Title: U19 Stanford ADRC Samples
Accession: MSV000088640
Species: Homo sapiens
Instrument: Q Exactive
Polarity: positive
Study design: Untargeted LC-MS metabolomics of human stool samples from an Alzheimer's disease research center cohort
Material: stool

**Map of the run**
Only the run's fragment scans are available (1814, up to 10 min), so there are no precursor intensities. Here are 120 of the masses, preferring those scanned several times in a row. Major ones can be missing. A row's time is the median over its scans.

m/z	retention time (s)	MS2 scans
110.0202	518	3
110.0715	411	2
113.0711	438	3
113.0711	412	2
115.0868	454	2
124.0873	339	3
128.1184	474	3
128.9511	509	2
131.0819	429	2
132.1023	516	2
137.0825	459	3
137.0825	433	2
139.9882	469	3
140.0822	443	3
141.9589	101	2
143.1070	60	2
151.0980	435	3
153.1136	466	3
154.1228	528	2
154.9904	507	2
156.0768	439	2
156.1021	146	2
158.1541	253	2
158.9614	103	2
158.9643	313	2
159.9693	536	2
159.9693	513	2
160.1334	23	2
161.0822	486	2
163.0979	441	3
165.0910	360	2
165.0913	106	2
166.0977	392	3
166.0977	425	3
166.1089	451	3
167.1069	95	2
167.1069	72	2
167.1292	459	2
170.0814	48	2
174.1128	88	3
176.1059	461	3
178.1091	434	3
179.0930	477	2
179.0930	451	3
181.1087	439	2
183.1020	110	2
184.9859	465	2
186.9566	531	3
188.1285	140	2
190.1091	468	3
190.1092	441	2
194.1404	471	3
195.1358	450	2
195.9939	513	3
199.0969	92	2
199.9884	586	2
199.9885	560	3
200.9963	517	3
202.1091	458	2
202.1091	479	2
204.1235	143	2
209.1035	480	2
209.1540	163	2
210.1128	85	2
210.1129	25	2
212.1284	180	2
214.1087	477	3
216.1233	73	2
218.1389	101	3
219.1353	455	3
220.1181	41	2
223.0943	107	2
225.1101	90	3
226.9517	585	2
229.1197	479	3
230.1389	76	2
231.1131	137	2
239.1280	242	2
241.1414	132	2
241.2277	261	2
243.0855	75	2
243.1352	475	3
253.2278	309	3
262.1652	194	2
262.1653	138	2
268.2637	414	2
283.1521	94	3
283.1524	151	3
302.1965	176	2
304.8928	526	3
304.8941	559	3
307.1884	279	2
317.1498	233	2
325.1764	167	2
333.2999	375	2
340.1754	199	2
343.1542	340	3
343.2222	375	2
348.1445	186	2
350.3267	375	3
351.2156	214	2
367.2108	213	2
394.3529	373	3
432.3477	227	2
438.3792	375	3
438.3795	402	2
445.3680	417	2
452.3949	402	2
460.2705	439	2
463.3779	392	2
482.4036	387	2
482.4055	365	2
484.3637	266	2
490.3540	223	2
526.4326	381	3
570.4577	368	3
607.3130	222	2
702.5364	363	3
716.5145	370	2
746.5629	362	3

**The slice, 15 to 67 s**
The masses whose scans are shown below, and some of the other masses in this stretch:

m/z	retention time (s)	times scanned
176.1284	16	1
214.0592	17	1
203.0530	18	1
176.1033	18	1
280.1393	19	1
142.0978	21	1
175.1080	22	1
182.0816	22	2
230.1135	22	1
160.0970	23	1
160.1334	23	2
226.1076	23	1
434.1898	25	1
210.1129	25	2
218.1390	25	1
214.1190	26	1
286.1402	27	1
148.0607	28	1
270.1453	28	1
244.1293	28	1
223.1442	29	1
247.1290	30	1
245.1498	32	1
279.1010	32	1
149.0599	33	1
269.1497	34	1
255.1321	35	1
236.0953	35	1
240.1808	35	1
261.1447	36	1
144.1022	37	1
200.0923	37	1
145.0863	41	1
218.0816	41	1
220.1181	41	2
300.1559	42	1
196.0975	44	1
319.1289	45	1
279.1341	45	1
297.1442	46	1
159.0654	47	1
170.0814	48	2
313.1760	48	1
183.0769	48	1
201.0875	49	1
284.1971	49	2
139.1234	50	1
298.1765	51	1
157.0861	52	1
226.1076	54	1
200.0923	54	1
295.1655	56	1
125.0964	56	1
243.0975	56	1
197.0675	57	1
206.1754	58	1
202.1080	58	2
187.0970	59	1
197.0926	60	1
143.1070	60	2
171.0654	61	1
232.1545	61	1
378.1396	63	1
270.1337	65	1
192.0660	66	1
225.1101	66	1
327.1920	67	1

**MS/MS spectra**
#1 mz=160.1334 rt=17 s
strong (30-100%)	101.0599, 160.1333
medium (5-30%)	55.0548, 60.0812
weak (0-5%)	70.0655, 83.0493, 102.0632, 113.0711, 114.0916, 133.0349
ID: Ion formula C8H18NO2+; adduct and structure open.
Assigned peaks: 55.0548: C4H7+ | 60.0812: C3H10N+ | 70.0655: C4H8N+ (loss of C4H10O2) | 83.0493: C5H7O+ | 101.0599: C5H9O2+ (loss of C3H9N) | 114.0916: C6H12NO+ (loss of C2H6O) | 160.1333: precursor

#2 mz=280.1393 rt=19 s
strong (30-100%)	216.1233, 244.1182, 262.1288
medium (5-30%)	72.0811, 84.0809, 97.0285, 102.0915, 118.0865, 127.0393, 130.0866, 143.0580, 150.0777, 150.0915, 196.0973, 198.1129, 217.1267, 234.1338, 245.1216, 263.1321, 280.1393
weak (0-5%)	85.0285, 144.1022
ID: Level 3: related to the [M+H]+ ion of a known compound, CC(C)(C)C(N)C(=O)OCC(=O)C(O)C(O)C(O)CO, with -CH2 (-14.0157 Da). (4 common, 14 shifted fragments) Likely C11H21NO7, observed as [M+H]+. The scaffold is a hypothesis.
Assigned peaks: 72.0811: C4H10N+ | 84.0809: C5H10N+ | 85.0285: C4H5O2+ | 97.0285: C5H5O2+ | 102.0915: C5H12NO+ | 118.0865: C5H12NO2+ | 130.0866: C6H12NO2+ | 144.1022: C7H14NO2+ | 150.0915: C9H12NO+ | 196.0973: C10H14NO3+ | 198.1129: C10H16NO3+ | 216.1233: C10H18NO4+ (loss of CH2O2 + H2O) | 234.1338: C10H20NO5+ (loss of CH2O2) | 244.1182: C11H18NO5+ (loss of 2 H2O) | 262.1288: C11H20NO6+ (loss of H2O) | 280.1393: precursor

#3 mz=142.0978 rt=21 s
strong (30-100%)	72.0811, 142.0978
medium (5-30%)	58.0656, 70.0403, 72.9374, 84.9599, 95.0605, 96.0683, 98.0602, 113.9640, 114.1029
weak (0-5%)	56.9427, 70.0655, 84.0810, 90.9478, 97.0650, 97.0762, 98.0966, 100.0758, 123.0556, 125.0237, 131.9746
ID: Ion formula C6H12N3O+; adduct and structure open.
Assigned peaks: 58.0656: C3H8N+ (loss of C3H4N2O) | 70.0655: C4H8N+ (loss of C2H4N2O) | 72.0811: C4H10N+ (loss of C2H2N2O) | 84.0810: C5H10N+ (loss of CH2N2O) | 95.0605: C5H7N2+ (loss of CH5NO) | 97.0762: C5H9N2+ (loss of CH3NO) | 98.0602: C5H8NO+ (loss of CH4N2) | 100.0758: C5H10NO+ (loss of CH2N2) | 114.1029: C5H12N3+ (loss of CO) | 142.0978: precursor
Candidates for C6H11N3O [M+H]+, with the chance of each: 2-imino-1,5,5-trimethylimidazolidin-4-one, CN1C(=N)NC(=O)C1(C)C, p=31% | none of these, p=69%

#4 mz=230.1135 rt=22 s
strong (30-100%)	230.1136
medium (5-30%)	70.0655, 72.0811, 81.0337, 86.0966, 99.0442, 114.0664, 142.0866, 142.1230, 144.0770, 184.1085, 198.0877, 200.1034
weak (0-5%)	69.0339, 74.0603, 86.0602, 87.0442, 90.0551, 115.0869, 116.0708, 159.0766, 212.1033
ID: Best ion formula, uncertain: C9H16N3O4+.
Assigned peaks: 69.0339: C4H5O+ | 70.0655: C4H8N+ | 72.0811: C4H10N+ | 74.0603: C3H8NO+ | 81.0337: C5H5O+ | 86.0602: C4H8NO+ | 86.0966: C5H12N+ | 87.0442: C4H7O2+ | 90.0551: C3H8NO2+ | 99.0442: C5H7O2+ | 114.0664: C4H8N3O+ | 115.0869: C5H11N2O+ | 116.0708: C5H10NO2+ | 142.0866: C7H12NO2+ (loss of C2H4N2O2) | 142.1230: C8H16NO+ (loss of CN2O3) | 144.0770: C5H10N3O2+ (loss of C4H6O2) | 159.0766: C6H11N2O3+ (loss of C3H5NO) | 184.1085: C8H14N3O2+ (loss of CH2O2) | 198.0877: C8H12N3O3+ (loss of CH4O) | 200.1034: C8H14N3O3+ (loss of CH2O) | 212.1033: C9H14N3O3+ (loss of H2O) | 230.1136: precursor

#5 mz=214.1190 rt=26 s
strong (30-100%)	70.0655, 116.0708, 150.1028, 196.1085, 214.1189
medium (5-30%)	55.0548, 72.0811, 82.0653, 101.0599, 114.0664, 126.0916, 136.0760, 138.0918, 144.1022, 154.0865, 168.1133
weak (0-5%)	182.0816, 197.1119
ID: Likely formula C9H15N3O3 ([M+H]+, ion C9H16N3O3+).
Assigned peaks: 55.0548: C4H7+ | 70.0655: C4H8N+ | 72.0811: C4H10N+ | 82.0653: C5H8N+ | 101.0599: C5H9O2+ | 114.0664: C4H8N3O+ | 116.0708: C5H10NO2+ (loss of C4H6N2O) | 126.0916: C7H12NO+ (loss of C2H4N2O2) | 136.0760: C8H10NO+ (loss of CH6N2O2) | 138.0918: C8H12NO+ (loss of CH4N2O2) | 144.1022: C7H14NO2+ (loss of C2H2N2O) | 150.1028: C8H12N3+ (loss of CH2O2 + H2O) | 154.0865: C8H12NO2+ (loss of CH4N2O) | 168.1133: C8H14N3O+ (loss of CH2O2) | 196.1085: C9H14N3O2+ (loss of H2O) | 214.1189: precursor
Candidates for C9H15N3O3 [M+H]+, with the chance of each: CC(C)C(NC(=O)C=CC(=N)N)C(=O)O (in silico), p=10% | none of these, p=90%

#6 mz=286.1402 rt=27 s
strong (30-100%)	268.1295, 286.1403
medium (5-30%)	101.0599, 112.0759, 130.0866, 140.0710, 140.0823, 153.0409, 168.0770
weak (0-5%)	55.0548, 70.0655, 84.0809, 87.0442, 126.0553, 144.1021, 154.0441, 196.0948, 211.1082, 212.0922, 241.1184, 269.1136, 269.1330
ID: Ion formula C12H20N3O5+; adduct and structure open.
Assigned peaks: 55.0548: C4H7+ | 70.0655: C4H8N+ | 84.0809: C5H10N+ | 87.0442: C4H7O2+ | 101.0599: C5H9O2+ | 112.0759: C6H10NO+ | 126.0553: C6H8NO2+ | 130.0866: C6H12NO2+ | 140.0710: C7H10NO2+ | 140.0823: C6H10N3O+ | 144.1021: C7H14NO2+ | 168.0770: C7H10N3O2+ | 211.1082: C10H15N2O3+ (loss of C2H5NO2) | 212.0922: C10H14NO4+ (loss of C2H6N2O) | 241.1184: C11H17N2O4+ (loss of CH3NO) | 268.1295: C12H18N3O4+ (loss of H2O) | 269.1136: C12H17N2O5+ (loss of NH3) | 286.1403: precursor

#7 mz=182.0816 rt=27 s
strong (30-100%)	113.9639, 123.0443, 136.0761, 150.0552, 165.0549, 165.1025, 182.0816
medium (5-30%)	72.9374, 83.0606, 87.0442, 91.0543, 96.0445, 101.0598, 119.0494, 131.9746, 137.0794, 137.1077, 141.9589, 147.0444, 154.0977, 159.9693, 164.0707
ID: Ion formula C9H12NO3+; adduct and structure open.
Assigned peaks: 87.0442: C4H7O2+ (loss of C5H5NO) | 91.0543: C7H7+ (loss of C2H5NO3) | 96.0445: C5H6NO+ (loss of C4H6O2) | 101.0598: C5H9O2+ (loss of C4H3NO) | 119.0494: C8H7O+ (loss of CH5NO2) | 123.0443: C7H7O2+ (loss of C2H5NO) | 136.0761: C8H10NO+ (loss of CH2O2) | 147.0444: C9H7O2+ (loss of H2O + NH3) | 150.0552: C8H8NO2+ (loss of CH4O) | 164.0707: C9H10NO2+ (loss of H2O) | 165.0549: C9H9O3+ (loss of NH3) | 182.0816: precursor

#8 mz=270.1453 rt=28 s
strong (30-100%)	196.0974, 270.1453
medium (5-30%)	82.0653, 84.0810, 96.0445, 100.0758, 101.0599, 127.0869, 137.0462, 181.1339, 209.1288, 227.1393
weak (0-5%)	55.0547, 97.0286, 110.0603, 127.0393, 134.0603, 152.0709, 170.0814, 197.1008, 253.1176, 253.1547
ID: Best ion formula, uncertain: C12H20N3O4+.
Assigned peaks: 55.0547: C4H7+ | 82.0653: C5H8N+ | 84.0810: C5H10N+ | 96.0445: C5H6NO+ | 97.0286: C5H5O2+ | 100.0758: C5H10NO+ | 101.0599: C5H9O2+ | 110.0603: C6H8NO+ | 127.0393: C6H7O3+ | 127.0869: C6H11N2O+ | 134.0603: C8H8NO+ | 152.0709: C8H10NO2+ | 170.0814: C8H12NO3+ | 181.1339: C10H17N2O+ (loss of C2H3NO3) | 196.0974: C10H14NO3+ (loss of C2H6N2O) | 209.1288: C11H17N2O2+ (loss of CH3NO2) | 227.1393: C11H19N2O3+ (loss of HNCO) | 253.1176: C12H17N2O4+ (loss of NH3) | 270.1453: precursor

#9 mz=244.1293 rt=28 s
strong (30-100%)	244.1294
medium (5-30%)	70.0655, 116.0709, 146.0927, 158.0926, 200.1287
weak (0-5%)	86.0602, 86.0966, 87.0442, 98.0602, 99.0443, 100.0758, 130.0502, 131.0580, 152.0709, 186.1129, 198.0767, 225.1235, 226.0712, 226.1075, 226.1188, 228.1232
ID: Ion formula C10H18N3O4+; adduct and structure open.
Assigned peaks: 70.0655: C4H8N+ | 86.0602: C4H8NO+ | 86.0966: C5H12N+ | 87.0442: C4H7O2+ | 98.0602: C5H8NO+ | 99.0443: C5H7O2+ | 100.0758: C5H10NO+ | 116.0709: C5H10NO2+ | 130.0502: C5H8NO3+ | 146.0927: C5H12N3O2+ (loss of C5H6O2) | 152.0709: C8H10NO2+ (loss of C2H8N2O2) | 158.0926: C6H12N3O2+ (loss of C4H6O2) | 186.1129: C9H16NO3+ (loss of CH2N2O) | 198.0767: C9H12NO4+ (loss of CH6N2) | 226.1188: C10H16N3O3+ (loss of H2O) | 244.1294: precursor

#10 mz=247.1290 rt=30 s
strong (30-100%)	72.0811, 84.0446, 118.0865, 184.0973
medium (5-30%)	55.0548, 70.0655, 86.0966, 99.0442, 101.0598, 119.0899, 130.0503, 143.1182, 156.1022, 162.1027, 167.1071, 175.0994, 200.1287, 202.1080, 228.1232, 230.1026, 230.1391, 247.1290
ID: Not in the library, but it fragments like gamma-Glutamylleucine (CC(C)CC(NC(=O)CCC(N)C(=O)O)C(=O)O) offset by -14.0157 = -CH2. 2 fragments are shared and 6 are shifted. Likely C10H18N2O5, observed as [M+H]+. Treat the relationship as a lead only.
Assigned peaks: 72.0811: C4H10N+ | 84.0446: C4H6NO+ | 86.0966: C5H12N+ | 118.0865: C5H12NO2+ | 130.0503: C5H8NO3+ | 156.1022: C8H14NO2+ (loss of C2H5NO3) | 184.0973: C9H14NO3+ (loss of CH5NO2) | 230.1026: C10H16NO5+ (loss of NH3) | 247.1290: precursor

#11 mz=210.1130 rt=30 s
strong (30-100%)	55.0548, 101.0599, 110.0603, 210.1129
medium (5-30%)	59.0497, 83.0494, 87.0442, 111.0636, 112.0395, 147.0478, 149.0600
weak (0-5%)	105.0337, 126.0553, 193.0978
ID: Ion formula C11H16NO3+; adduct and structure open.
Assigned peaks: 55.0548: C4H7+ | 59.0497: C3H7O+ | 83.0494: C5H7O+ | 87.0442: C4H7O2+ | 101.0599: C5H9O2+ | 105.0337: C7H5O+ | 110.0603: C6H8NO+ | 112.0395: C5H6NO2+ (loss of C6H10O) | 126.0553: C6H8NO2+ (loss of C5H8O) | 149.0600: C9H9O2+ (loss of C2H7NO) | 210.1129: precursor
Candidates for C11H15NO3 [M+H]+, with the chance of each: 5-(4-methyl-2-oxo-1-pyridinyl)pentanoic acid, Cc1ccn(CCCCC(=O)O)c(=O)c1, p=6% | 5-(3-methyl-2-oxo-1-pyridinyl)pentanoic acid, Cc1cccn(CCCCC(=O)O)c1=O, p=4% | none of these, p=90%

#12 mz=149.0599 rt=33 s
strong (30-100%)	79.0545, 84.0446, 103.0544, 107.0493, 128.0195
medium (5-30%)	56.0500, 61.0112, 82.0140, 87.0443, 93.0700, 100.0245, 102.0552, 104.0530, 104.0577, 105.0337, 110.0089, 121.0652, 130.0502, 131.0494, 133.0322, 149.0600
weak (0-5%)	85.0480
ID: Likely formula C9H8O2 ([M+H]+, ion C9H9O2+).
Assigned peaks: 79.0545: C6H7+ (loss of C3H2O2) | 93.0700: C7H9+ (loss of C2O2) | 103.0544: C8H7+ (loss of CH2O2) | 105.0337: C7H5O+ (loss of C2H4O) | 107.0493: C7H7O+ (loss of C2H2O) | 121.0652: C8H9O+ (loss of CO) | 131.0494: C9H7O+ (loss of H2O) | 149.0600: precursor

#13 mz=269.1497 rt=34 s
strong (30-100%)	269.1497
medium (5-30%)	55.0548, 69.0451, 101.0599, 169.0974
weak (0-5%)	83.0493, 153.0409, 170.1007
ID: Best ion formula, uncertain: C13H21N2O4+.
Assigned peaks: 55.0548: C4H7+ | 69.0451: C3H5N2+ | 83.0493: C5H7O+ | 101.0599: C5H9O2+ | 169.0974: C8H13N2O2+ | 269.1497: precursor
Candidates for C13H21N2O4 [M]+, with the chance of each: O=C(O)CCCCn1cc[n+](CCCCC(=O)O)c1 (in silico), p=17% | none of these, p=83%

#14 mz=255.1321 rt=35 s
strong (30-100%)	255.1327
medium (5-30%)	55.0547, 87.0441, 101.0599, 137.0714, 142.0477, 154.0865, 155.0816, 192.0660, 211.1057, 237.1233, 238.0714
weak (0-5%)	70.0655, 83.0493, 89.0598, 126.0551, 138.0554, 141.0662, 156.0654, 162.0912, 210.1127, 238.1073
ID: Likely formula C10H20N2O4 ([M+Na]+, ion C10H20N2NaO4+). This scan alone may not settle the call.
Assigned peaks: 55.0547: C4H7+ | 70.0655: C4H8N+ | 83.0493: C5H7O+ | 87.0441: C4H7O2+ | 89.0598: C4H9O2+ | 101.0599: C5H9O2+ | 126.0551: C6H8NO2+ | 137.0714: C7H9N2O+ | 138.0554: C7H8NO2+ | 141.0662: C6H9N2O2+ | 142.0477: C4H9NNaO3+ | 154.0865: C8H12NO2+ | 155.0816: C7H11N2O2+ | 156.0654: C7H10NO3+ | 162.0912: C10H12NO+ | 211.1057: C8H16N2NaO3+ (loss of C2H4O) | 255.1327: precursor

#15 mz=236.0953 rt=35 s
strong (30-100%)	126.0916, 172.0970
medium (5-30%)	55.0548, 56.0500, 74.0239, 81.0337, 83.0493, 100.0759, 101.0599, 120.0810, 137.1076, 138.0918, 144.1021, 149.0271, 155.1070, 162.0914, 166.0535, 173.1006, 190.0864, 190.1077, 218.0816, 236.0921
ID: Formula C9H17NO4S ([M+H]+), rings plus double bonds: 2. No structure assigned.
Assigned peaks: 55.0548: C4H7+ | 56.0500: C3H6N+ | 74.0239: C2H4NO2+ | 81.0337: C5H5O+ | 83.0493: C5H7O+ | 100.0759: C5H10NO+ | 101.0599: C5H9O2+ | 120.0810: C8H10N+ | 126.0916: C7H12NO+ | 138.0918: C8H12NO+ | 144.1021: C7H14NO2+ (loss of C2H4O2S) | 149.0271: C5H9O3S+ (loss of C4H9NO) | 155.1070: C9H15O2+ (loss of H3NO2S) | 166.0535: C5H12NO3S+ (loss of C4H6O) | 172.0970: C8H14NO3+ (loss of CH4OS) | 190.1077: C8H16NO4+ (loss of CH2S)

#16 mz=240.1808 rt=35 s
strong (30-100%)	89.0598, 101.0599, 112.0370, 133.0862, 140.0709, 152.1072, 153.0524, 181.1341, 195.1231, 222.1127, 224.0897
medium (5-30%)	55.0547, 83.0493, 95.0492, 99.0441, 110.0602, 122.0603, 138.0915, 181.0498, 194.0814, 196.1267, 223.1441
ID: Ion formula C10H26NO5+; adduct and structure open. This scan alone may not settle the call.

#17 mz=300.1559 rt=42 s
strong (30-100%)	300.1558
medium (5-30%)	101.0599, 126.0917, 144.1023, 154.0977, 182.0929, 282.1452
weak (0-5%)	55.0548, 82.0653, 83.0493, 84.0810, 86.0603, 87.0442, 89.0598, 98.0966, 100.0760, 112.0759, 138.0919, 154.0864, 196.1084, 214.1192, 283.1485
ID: Best ion formula, uncertain: C13H22N3O5+.
Assigned peaks: 55.0548: C4H7+ | 82.0653: C5H8N+ | 83.0493: C5H7O+ | 84.0810: C5H10N+ | 86.0603: C4H8NO+ | 87.0442: C4H7O2+ | 89.0598: C4H9O2+ | 98.0966: C6H12N+ | 100.0760: C5H10NO+ | 101.0599: C5H9O2+ | 112.0759: C6H10NO+ | 126.0917: C7H12NO+ | 138.0919: C8H12NO+ | 144.1023: C7H14NO2+ | 154.0864: C8H12NO2+ | 154.0977: C7H12N3O+ | 182.0929: C8H12N3O2+ | 196.1084: C9H14N3O2+ | 214.1192: C9H16N3O3+ (loss of C4H6O2) | 282.1452: C13H20N3O4+ (loss of H2O) | 300.1558: precursor

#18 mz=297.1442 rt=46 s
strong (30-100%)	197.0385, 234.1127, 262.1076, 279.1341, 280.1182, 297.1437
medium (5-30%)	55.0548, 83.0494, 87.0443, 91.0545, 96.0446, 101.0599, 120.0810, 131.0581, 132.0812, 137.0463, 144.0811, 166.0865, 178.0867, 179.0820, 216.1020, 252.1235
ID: Level 4: C14H20N2O5 | [M+H]+.
Assigned peaks: 55.0548: C4H7+ | 83.0494: C5H7O+ | 87.0443: C4H7O2+ | 91.0545: C7H7+ | 96.0446: C5H6NO+ | 101.0599: C5H9O2+ | 120.0810: C8H10N+ | 132.0812: C9H10N+ | 144.0811: C10H10N+ | 166.0865: C9H12NO2+ | 178.0867: C10H12NO2+ | 179.0820: C9H11N2O2+ | 216.1020: C13H14NO2+ | 234.1127: C13H16NO3+ (loss of CH5NO2) | 252.1235: C13H18NO4+ (loss of CH3NO) | 262.1076: C14H16NO4+ (loss of H2O + NH3) | 279.1341: C14H19N2O4+ (loss of H2O) | 280.1182: C14H18NO5+ (loss of NH3) | 297.1437: precursor

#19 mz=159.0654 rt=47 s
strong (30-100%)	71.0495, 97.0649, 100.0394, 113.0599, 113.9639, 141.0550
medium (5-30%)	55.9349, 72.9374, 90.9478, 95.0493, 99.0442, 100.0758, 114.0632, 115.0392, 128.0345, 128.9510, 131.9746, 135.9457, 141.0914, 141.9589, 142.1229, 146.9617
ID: Likely formula C7H10O4 ([M+H]+, ion C7H11O4+).
Assigned peaks: 71.0495: C4H7O+ (loss of C3H4O3) | 95.0493: C6H7O+ (loss of CH2O2 + H2O) | 97.0649: C6H9O+ (loss of CH2O3) | 99.0442: C5H7O2+ (loss of C2H4O2) | 113.0599: C6H9O2+ (loss of CH2O2) | 115.0392: C5H7O3+ (loss of C2H4O) | 141.0550: C7H9O3+ (loss of H2O)

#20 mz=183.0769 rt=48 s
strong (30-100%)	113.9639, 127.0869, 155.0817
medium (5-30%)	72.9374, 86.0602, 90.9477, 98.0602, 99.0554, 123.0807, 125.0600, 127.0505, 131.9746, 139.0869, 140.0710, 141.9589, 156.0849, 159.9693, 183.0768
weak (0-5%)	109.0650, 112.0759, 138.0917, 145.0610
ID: Ion formula C8H11N2O3+; adduct and structure open. Another ion of the same compound would help confirm this.
Assigned peaks: 86.0602: C4H8NO+ (loss of C4H3NO2) | 98.0602: C5H8NO+ (loss of C3H3NO2) | 99.0554: C4H7N2O+ (loss of C4H4O2) | 109.0650: C7H9O+ (loss of CH2N2O2) | 112.0759: C6H10NO+ (loss of C2HNO2) | 125.0600: C7H9O2+ (loss of CH2N2O) | 127.0505: C5H7N2O2+ (loss of C3H4O) | 127.0869: C6H11N2O+ (loss of C2O2) | 139.0869: C7H11N2O+ (loss of CO2) | 140.0710: C7H10NO2+ (loss of HNCO) | 145.0610: C5H9N2O3+ (loss of C3H2) | 155.0817: C7H11N2O2+ (loss of CO) | 183.0768: precursor

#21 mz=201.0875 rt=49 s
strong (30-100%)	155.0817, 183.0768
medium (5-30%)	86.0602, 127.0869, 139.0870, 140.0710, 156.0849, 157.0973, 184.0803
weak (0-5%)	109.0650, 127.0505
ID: Likely formula C8H12N2O4 ([M+H]+, ion C8H13N2O4+).
Assigned peaks: 86.0602: C4H8NO+ | 109.0650: C7H9O+ (loss of CH4N2O3) | 127.0505: C5H7N2O2+ (loss of C3H6O2) | 127.0869: C6H11N2O+ (loss of C2H2O3) | 139.0870: C7H11N2O+ (loss of CH2O3) | 140.0710: C7H10NO2+ (loss of CH3NO2) | 155.0817: C7H11N2O2+ (loss of CH2O2) | 157.0973: C7H13N2O2+ (loss of CO2) | 183.0768: C8H11N2O3+ (loss of H2O)

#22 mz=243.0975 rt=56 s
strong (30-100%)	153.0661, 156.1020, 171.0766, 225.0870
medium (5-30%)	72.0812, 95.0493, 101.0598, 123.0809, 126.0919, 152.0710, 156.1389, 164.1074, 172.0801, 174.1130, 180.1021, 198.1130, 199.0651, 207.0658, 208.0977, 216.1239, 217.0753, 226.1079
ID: Ion formula C10H15N2O5+; adduct and structure open.
Assigned peaks: 72.0812: C4H10N+ | 95.0493: C6H7O+ | 101.0598: C5H9O2+ | 123.0809: C8H11O+ | 126.0919: C7H12NO+ | 152.0710: C8H10NO2+ (loss of C2H5NO3) | 153.0661: C7H9N2O2+ (loss of C3H6O3) | 156.1020: C8H14NO2+ (loss of C2HNO3) | 171.0766: C7H11N2O3+ (loss of C3H4O2) | 225.0870: C10H13N2O4+ (loss of H2O)

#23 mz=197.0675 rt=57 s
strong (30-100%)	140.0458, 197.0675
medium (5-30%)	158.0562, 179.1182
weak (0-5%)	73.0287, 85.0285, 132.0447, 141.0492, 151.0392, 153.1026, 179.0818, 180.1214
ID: Likely formula C7H8N4O3 ([M+H]+, ion C7H9N4O3+).
Assigned peaks: 73.0287: C3H5O2+ | 85.0285: C4H5O2+ | 140.0458: C5H6N3O2+ (loss of C2H3NO) | 158.0562: C5H8N3O3+ (loss of C2HN) | 197.0675: precursor
Candidates for C7H8N4O3 [M+H]+, with the chance of each: 1,7-dimethyluric acid, Cn1c(=O)[nH]c2[nH]c(=O)n(C)c2c1=O, p=21% | 1,9-dimethyluric acid, Cn1c(=O)[nH]c2c([nH]c(=O)n2C)c1=O, p=4% | 1,3-dimethyluric acid, Cn1c(=O)c2[nH]c(=O)[nH]c2n(C)c1=O, p=4% | none of these, p=71%

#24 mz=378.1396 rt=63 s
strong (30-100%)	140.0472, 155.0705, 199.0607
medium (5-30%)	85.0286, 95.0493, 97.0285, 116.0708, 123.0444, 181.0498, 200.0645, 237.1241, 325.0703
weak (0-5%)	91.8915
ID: Ion formula C15H24NO10+; adduct and structure open. Class: Tannins.
Assigned peaks: 85.0286: C4H5O2+ | 95.0493: C6H7O+ | 97.0285: C5H5O2+ | 123.0444: C7H7O2+ | 140.0472: C7H8O3+• | 155.0705: C8H11O3+ | 181.0498: C9H9O4+ | 199.0607: C9H11O5+

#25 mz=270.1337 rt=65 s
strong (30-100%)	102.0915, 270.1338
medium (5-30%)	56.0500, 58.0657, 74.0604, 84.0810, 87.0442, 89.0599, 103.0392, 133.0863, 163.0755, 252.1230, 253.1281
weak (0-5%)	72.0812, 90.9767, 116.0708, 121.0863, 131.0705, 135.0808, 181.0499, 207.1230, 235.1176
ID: Likely formula C13H19NO5 ([M+H]+, ion C13H20NO5+).
Assigned peaks: 56.0500: C3H6N+ | 58.0657: C3H8N+ | 72.0812: C4H10N+ | 74.0604: C3H8NO+ | 84.0810: C5H10N+ | 87.0442: C4H7O2+ | 89.0599: C4H9O2+ | 102.0915: C5H12NO+ | 103.0392: C4H7O3+ | 116.0708: C5H10NO2+ | 121.0863: C5H13O3+ | 131.0705: C6H11O3+ | 133.0863: C6H13O3+ | 135.0808: C9H11O+ | 163.0755: C10H11O2+ | 181.0499: C9H9O4+ (loss of C4H11NO) | 252.1230: C13H18NO4+ (loss of H2O) | 270.1338: precursor

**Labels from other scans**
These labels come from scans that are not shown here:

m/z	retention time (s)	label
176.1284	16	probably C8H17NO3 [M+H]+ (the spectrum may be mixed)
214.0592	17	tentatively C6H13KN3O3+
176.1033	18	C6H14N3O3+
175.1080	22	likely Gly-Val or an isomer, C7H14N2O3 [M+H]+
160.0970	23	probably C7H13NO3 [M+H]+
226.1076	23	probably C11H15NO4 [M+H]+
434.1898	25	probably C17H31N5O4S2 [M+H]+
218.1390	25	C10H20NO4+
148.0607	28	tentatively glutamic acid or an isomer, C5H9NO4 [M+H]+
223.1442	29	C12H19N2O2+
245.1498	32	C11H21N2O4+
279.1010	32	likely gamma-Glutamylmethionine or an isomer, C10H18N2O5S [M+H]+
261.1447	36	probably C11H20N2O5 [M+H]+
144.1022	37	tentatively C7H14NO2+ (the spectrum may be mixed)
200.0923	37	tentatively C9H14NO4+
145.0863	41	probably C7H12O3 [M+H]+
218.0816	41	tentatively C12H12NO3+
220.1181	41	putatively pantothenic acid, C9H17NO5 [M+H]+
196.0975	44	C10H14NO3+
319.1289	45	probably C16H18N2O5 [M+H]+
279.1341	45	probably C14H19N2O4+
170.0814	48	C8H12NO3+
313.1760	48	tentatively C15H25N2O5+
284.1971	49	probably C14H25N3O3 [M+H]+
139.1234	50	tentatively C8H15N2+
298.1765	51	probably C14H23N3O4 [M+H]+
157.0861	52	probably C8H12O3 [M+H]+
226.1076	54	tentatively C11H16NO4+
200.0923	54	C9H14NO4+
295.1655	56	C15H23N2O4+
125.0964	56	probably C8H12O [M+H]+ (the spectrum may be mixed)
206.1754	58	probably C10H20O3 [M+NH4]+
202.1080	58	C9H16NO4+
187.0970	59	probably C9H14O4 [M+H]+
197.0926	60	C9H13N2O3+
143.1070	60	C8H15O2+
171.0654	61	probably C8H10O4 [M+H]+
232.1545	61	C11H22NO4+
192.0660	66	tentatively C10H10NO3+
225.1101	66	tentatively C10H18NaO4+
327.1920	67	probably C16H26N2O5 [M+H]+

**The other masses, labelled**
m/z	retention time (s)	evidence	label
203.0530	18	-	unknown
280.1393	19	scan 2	probably C11H21NO7 [M+H]+
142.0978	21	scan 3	C6H12N3O+
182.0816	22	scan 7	C9H12NO3+
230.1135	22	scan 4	tentatively C9H16N3O4+
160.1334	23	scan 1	C8H18NO2+
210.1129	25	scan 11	C11H16NO3+
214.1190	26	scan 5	probably C9H15N3O3 [M+H]+
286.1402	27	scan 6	C12H20N3O5+
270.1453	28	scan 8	tentatively C12H20N3O4+
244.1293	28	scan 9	C10H18N3O4+
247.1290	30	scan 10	probably C10H18N2O5 [M+H]+
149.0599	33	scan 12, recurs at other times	probably C9H8O2 [M+H]+ (perhaps background, or a peak's tail)
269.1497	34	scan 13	tentatively C13H21N2O4+
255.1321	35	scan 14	probably C10H20N2O4 [M+Na]+
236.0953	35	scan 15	probably C9H17NO4S [M+H]+
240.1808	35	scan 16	probably C10H26NO5+
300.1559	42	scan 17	tentatively C13H22N3O5+
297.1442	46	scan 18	probably C14H20N2O5 [M+H]+
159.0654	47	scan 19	probably C7H10O4 [M+H]+
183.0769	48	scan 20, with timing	probably [M+H-H2O]+ of the molecule that gives 201.0875 (C8H12N2O4)
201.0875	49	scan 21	probably C8H12N2O4 [M+H]+
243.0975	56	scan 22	C10H15N2O5+
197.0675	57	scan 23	probably C7H8N4O3 [M+H]+
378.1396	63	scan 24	C15H24NO10+
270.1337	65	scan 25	probably C13H19NO5 [M+H]+

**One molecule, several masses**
- At 49 s, 2 masses probably come from one molecule, C8H12N2O4: 201.0875 [M+H]+ and 183.0769 [M+H-H2O]+.